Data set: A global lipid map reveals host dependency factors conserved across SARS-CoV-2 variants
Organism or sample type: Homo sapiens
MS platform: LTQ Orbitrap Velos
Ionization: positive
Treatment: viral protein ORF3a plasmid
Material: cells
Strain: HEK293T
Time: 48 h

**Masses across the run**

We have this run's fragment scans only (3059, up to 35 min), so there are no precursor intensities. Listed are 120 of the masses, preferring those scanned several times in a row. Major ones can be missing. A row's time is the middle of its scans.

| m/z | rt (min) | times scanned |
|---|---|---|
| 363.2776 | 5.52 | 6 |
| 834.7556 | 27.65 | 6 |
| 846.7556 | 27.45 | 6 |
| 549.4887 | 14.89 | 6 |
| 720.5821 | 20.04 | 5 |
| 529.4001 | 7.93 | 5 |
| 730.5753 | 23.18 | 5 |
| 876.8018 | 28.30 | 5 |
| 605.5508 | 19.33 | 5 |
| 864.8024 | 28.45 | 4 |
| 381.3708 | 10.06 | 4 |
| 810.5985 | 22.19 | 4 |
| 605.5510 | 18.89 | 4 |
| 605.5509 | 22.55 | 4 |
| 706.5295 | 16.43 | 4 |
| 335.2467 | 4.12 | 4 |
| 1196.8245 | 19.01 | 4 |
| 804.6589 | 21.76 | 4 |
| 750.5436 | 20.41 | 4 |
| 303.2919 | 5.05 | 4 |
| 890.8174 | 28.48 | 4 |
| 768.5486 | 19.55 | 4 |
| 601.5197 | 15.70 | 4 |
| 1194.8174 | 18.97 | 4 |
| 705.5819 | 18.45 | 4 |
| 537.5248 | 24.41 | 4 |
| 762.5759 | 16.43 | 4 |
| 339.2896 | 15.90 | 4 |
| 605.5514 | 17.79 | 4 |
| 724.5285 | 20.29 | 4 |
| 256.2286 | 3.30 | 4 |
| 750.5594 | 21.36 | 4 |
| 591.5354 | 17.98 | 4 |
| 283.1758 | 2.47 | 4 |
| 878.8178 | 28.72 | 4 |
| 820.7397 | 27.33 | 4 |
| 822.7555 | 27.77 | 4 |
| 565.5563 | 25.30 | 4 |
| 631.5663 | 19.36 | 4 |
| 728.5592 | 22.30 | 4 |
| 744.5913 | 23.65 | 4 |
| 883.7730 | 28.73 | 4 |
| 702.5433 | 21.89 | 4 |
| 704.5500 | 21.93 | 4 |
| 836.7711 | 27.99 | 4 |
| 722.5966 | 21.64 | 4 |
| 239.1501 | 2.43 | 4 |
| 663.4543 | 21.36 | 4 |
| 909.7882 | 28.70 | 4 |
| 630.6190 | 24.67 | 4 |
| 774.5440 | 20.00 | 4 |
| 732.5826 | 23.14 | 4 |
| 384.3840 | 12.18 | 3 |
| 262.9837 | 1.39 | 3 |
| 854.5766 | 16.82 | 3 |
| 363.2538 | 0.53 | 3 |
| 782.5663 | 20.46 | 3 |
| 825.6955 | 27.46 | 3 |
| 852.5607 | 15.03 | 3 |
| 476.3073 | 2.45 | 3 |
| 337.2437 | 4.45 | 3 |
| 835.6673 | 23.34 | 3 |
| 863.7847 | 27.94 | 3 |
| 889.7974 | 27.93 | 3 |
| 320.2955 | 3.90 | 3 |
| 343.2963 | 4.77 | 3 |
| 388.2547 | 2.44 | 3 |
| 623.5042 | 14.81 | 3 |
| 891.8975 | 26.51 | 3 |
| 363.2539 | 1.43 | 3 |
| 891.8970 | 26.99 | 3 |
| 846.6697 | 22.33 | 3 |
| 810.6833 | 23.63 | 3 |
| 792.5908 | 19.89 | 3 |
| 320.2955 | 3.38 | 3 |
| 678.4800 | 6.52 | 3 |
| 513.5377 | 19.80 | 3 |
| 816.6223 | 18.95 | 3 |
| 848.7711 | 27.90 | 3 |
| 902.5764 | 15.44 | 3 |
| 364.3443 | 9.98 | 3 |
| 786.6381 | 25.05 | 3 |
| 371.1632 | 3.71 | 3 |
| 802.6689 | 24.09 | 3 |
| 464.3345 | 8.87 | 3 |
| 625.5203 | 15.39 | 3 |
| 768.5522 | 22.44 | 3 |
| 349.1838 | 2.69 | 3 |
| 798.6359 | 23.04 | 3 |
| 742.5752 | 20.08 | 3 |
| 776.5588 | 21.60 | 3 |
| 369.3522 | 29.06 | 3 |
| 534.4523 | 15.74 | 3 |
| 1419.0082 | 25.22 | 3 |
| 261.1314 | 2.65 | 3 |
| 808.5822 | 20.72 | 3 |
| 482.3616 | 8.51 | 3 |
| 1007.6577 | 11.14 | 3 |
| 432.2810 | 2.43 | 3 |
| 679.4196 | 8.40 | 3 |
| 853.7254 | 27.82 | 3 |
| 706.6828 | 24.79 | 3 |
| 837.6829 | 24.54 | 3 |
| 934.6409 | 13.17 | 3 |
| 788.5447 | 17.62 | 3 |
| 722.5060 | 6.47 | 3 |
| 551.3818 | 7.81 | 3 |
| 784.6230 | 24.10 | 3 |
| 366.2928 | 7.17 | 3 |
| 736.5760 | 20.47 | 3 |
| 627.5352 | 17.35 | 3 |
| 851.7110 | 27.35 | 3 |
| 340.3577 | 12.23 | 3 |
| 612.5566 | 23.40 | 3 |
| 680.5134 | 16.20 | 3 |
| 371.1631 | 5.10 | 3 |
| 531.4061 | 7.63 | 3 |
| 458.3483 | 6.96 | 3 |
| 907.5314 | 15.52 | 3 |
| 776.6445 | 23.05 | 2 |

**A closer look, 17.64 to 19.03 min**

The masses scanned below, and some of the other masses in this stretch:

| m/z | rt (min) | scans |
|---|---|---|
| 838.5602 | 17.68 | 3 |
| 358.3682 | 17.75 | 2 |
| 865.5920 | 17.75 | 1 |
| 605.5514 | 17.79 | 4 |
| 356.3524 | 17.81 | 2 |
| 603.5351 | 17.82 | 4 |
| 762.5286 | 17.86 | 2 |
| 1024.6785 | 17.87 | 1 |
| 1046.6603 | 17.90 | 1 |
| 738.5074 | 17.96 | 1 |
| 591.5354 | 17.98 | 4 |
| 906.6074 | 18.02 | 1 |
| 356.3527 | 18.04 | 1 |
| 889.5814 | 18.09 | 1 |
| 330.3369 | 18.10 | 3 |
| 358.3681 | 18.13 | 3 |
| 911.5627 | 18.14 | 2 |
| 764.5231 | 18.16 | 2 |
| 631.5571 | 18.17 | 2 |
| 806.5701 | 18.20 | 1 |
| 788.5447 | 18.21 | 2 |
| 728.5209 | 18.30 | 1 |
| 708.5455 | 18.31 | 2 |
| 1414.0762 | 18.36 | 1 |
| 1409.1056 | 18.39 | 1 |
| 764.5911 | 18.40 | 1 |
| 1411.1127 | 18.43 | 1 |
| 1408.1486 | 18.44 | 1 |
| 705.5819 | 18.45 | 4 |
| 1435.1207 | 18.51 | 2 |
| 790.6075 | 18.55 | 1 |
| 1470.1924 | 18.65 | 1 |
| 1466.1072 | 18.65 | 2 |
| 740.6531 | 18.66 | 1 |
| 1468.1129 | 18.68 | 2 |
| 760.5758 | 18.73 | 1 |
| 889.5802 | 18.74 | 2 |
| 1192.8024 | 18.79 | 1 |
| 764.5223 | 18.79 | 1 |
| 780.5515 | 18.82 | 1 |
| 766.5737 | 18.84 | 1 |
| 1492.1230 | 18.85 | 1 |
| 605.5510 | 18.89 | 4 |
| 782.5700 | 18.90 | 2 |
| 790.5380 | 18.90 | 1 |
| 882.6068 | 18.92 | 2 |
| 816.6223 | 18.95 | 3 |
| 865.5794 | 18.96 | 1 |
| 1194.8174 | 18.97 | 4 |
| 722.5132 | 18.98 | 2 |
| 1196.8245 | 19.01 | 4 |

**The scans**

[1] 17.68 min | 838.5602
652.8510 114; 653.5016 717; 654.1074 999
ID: Tentative composition C46H81NO10P+. Some main peaks are unassigned, so the spectrum may be mixed.

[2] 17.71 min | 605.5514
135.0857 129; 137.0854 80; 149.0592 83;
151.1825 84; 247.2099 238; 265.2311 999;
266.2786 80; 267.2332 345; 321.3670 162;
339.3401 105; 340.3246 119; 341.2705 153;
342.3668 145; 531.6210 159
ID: Tentative composition C39H73O4+. Some main peaks are unassigned, so the spectrum may be mixed.

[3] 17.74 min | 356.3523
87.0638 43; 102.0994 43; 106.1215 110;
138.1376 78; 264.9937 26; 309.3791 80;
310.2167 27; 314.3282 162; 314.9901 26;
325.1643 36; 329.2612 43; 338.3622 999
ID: Tentative composition C22H46NO2+. Some main peaks are unassigned, so the spectrum may be mixed.

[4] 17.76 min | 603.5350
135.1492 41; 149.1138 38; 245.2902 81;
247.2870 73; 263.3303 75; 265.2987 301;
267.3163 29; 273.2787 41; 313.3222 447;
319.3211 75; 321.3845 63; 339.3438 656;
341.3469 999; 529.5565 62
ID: The ion is C39H71O4+. A better scan would help confirm this. Some main peaks are unassigned, so the spectrum may be mixed.

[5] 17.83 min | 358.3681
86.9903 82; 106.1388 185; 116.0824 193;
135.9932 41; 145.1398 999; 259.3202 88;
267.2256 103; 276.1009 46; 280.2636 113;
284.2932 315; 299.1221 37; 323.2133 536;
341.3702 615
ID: Tentative composition C22H48NO2+.

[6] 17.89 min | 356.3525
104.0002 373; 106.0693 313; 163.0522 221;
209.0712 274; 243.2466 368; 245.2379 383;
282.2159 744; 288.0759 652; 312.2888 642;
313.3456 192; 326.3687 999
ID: The ion is C22H46NO2+. Some main peaks are unassigned, so the spectrum may be mixed.

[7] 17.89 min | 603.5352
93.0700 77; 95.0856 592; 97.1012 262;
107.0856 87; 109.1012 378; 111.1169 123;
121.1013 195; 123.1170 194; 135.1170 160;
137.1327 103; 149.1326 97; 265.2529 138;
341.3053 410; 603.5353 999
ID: Likely formula C39H72O5 ([M+H-H2O]+, ion C39H71O4+). Estimated probability 0.90.
Assigned peaks: 93.0700 = C7H9+ | 95.0856 = C7H11+ | 97.1012 = C7H13+ | 107.0856 = C8H11+ | 109.1012 = C8H13+ | 111.1169 = C8H15+ | 121.1013 = C9H13+ | 123.1170 = C9H15+ | 135.1170 = C10H15+ | 137.1327 = C10H17+ | 149.1326 = C11H17+ | 265.2529 = C18H33O+ | 341.3053 = C21H41O3+ | 603.5353 = precursor

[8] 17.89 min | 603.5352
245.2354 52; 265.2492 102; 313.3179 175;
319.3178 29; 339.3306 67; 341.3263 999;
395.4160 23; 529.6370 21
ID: Tentative composition C39H71O4+. Some main peaks are unassigned, so the spectrum may be mixed.

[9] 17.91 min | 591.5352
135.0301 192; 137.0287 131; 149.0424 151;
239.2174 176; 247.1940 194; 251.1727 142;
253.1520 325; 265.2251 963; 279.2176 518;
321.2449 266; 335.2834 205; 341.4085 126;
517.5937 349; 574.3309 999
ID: Tentative composition C38H71O4+. A better scan would help confirm this. Some main peaks are unassigned, so the spectrum may be mixed.

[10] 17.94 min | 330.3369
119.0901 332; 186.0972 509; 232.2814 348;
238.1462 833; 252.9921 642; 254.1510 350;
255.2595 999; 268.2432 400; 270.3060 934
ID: Tentative composition C20H44NO2+. Some main peaks are unassigned, so the spectrum may be mixed.

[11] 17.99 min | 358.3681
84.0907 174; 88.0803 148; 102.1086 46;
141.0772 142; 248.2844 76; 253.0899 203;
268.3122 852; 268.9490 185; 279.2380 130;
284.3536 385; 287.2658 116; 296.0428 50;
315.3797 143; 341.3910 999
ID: Tentative composition C22H48NO2+.

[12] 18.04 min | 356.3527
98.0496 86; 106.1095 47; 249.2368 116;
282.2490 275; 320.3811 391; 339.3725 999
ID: The ion is C22H46NO2+. Some main peaks are unassigned, so the spectrum may be mixed.

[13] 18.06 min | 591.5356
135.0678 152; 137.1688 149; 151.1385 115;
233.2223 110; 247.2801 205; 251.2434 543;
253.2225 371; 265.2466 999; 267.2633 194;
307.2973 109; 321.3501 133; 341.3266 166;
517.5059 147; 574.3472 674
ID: Tentative composition C38H71O4+. Some main peaks are unassigned, so the spectrum may be mixed.

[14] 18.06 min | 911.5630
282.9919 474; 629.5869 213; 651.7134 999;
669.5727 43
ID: Tentative composition C47H85NaO13P+. Some main peaks are unassigned, so the spectrum may be mixed.

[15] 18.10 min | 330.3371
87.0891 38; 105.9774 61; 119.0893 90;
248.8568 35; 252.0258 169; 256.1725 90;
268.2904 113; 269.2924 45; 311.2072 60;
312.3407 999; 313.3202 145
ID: Tentative composition C20H44NO2+. Some main peaks are unassigned, so the spectrum may be mixed.

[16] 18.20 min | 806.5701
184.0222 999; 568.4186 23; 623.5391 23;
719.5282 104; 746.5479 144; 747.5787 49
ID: Tentative composition C46H81NO8P+. A better scan would help confirm this.

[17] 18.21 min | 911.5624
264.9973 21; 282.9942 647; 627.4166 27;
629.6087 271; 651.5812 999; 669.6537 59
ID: Likely formula C47H85O13P ([M+Na]+, ion C47H85NaO13P+). A better scan would help confirm this. Estimated probability 0.76.
Assigned peaks: 629.6087 = C39H81O5+ | 651.5812 = C39H81NaO3P+

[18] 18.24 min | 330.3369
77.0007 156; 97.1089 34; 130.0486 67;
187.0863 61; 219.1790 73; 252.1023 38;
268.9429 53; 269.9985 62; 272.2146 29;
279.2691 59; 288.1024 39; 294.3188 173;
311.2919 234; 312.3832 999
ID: Tentative composition C20H44NO2+. Some main peaks are unassigned, so the spectrum may be mixed.

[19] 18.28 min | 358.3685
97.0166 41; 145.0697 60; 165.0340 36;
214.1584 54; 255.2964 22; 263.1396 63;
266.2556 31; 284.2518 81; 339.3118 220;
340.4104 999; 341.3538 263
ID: Tentative composition C22H48NO2+. Some main peaks are unassigned, so the spectrum may be mixed.

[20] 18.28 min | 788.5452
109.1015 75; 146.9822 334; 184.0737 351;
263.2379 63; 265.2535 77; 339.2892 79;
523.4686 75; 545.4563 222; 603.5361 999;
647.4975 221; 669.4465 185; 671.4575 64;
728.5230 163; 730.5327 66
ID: Likely formula C42H78NO10P ([M+H]+, ion C42H79NO10P+). Estimated probability 0.99.
Assigned peaks: 109.1015 = C8H13+ | 184.0737 = C5H15NO4P+ | 263.2379 = C18H31O+ | 265.2535 = C18H33O+ | 339.2892 = C21H39O3+ | 545.4563 = C35H61O4+ | 603.5361 = C39H71O4+ (C3H8NO6P lost) | 728.5230 = C40H75NO8P+ (C2H4O2 lost)

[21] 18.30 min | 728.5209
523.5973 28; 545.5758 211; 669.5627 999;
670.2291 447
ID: Tentative composition C38H76NNaO8P+. A better scan would help confirm this. Some main peaks are unassigned, so the spectrum may be mixed.

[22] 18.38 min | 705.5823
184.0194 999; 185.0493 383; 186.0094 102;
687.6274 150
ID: Tentative composition C47H77O4+. A better scan would help confirm this. Some main peaks are unassigned, so the spectrum may be mixed.

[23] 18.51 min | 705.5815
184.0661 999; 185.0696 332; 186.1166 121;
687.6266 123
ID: Tentative composition C47H77O4+. A better scan would help confirm this. Some main peaks are unassigned, so the spectrum may be mixed.

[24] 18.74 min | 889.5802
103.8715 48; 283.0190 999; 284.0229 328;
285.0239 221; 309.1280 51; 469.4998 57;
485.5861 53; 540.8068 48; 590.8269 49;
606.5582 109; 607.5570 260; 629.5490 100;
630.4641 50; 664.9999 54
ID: Tentative composition C47H86O13P+. A better scan would help confirm this.

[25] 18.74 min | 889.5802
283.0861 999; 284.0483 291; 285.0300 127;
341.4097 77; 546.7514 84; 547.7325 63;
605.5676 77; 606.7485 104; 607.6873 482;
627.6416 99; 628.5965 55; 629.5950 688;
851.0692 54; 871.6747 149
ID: Tentative composition C47H86O13P+. A better scan would help confirm this.

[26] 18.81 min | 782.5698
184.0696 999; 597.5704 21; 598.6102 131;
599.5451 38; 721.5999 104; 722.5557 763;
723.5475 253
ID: Tentative composition C44H81NO8P+.

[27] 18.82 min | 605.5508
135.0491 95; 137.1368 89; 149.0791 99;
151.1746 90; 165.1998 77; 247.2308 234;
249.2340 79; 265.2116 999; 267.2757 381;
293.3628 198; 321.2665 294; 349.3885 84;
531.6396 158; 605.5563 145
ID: Tentative composition C39H73O4+. A better scan would help confirm this. Some main peaks are unassigned, so the spectrum may be mixed.

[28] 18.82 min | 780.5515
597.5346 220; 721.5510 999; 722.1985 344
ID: Likely formula C42H80NO8P ([M+Na]+, ion C42H80NNaO8P+). A better scan would help confirm this. Estimated probability 0.75.
Assigned peaks: 597.5346 = C35H75NaO3P+ (C7H5NO5 lost) | 721.5510 = C41H79NaO6P+ (CHNO2 lost)

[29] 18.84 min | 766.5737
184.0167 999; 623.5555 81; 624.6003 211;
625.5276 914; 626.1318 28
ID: Tentative composition C44H81NO7P+. A better scan would help confirm this.

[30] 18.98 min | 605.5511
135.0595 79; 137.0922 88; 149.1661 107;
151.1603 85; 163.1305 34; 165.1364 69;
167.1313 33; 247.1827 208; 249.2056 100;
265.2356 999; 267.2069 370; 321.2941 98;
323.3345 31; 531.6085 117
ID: The ion is C39H73O4+. A better scan would help confirm this. Some main peaks are unassigned, so the spectrum may be mixed.

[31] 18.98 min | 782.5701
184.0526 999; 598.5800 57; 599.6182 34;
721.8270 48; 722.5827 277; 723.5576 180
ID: The ion is C44H81NO8P+. Estimated probability 0.91.
Assigned peaks: 723.5576 = C42H78NO6P+•

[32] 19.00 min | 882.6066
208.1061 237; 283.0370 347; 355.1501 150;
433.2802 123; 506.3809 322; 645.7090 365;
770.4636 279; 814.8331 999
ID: Tentative composition C45H89NO13P+. This ion alone may not settle the call.

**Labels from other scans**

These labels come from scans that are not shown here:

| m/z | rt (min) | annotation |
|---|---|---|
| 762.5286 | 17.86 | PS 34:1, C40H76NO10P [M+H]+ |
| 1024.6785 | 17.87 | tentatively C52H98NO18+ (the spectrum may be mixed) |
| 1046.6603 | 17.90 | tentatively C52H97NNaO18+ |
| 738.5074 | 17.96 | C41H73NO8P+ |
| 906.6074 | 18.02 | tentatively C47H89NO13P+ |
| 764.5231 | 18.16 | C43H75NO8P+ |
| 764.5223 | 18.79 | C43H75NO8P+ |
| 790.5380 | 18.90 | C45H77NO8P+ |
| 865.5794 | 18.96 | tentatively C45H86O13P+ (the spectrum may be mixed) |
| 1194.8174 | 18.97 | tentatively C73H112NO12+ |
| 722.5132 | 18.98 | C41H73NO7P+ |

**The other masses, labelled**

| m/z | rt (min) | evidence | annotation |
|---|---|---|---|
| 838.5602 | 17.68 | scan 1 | tentatively C46H81NO10P+ (the spectrum may be mixed) |
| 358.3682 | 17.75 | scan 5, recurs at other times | tentatively C22H48NO2+ (perhaps background, or a peak's tail) |
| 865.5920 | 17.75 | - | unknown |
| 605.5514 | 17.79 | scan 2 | tentatively C39H73O4+ (the spectrum may be mixed) |
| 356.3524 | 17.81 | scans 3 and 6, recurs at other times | tentatively C22H46NO2+ (the spectrum may be mixed) (perhaps background, or a peak's tail) |
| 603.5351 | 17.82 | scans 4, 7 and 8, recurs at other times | probably C39H72O5 [M+H-H2O]+ (perhaps background, or a peak's tail) |
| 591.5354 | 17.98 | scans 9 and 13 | tentatively C38H71O4+ (the spectrum may be mixed) |
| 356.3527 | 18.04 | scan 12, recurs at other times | probably C22H46NO2+ (the spectrum may be mixed) (perhaps background, or a peak's tail) |
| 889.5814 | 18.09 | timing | probably [M+H]+ of the molecule that gives 911.5627 (C47H85O13P) |
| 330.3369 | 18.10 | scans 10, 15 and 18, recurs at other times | tentatively C20H44NO2+ (the spectrum may be mixed) (perhaps background, or a peak's tail) |
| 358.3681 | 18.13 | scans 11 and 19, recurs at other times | tentatively C22H48NO2+ (perhaps background, or a peak's tail) |
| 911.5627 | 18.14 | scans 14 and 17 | probably C47H85O13P [M+Na]+ |
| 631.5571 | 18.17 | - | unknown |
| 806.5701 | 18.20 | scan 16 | tentatively C46H81NO8P+ |
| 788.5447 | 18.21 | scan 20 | probably C42H78NO10P [M+H]+ |
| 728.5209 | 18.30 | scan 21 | tentatively C38H76NNaO8P+ (the spectrum may be mixed) |
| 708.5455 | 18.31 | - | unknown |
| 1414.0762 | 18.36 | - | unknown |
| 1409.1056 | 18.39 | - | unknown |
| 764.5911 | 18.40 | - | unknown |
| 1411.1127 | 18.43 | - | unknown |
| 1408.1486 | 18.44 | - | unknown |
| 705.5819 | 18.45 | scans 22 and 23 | tentatively C47H77O4+ (the spectrum may be mixed) |
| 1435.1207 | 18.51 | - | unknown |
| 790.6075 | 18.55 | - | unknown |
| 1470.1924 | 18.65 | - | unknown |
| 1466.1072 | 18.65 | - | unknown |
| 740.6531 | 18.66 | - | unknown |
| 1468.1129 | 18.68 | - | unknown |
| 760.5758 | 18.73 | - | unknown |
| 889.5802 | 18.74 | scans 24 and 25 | tentatively C47H86O13P+ |
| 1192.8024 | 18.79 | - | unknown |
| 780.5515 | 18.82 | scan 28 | probably C42H80NO8P [M+Na]+ |
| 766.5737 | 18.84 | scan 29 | tentatively C44H81NO7P+ |
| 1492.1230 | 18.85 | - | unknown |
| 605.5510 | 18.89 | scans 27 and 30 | tentatively C39H73O4+ (the spectrum may be mixed) |
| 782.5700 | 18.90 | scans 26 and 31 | tentatively C44H81NO8P+ |
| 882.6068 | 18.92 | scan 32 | tentatively C45H89NO13P+ |
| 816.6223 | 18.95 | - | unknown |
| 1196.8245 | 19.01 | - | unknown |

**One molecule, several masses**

- At 18.14 min, 2 masses probably come from one molecule, C47H85O13P: 911.5627 [M+Na]+ and 889.5814 [M+H]+.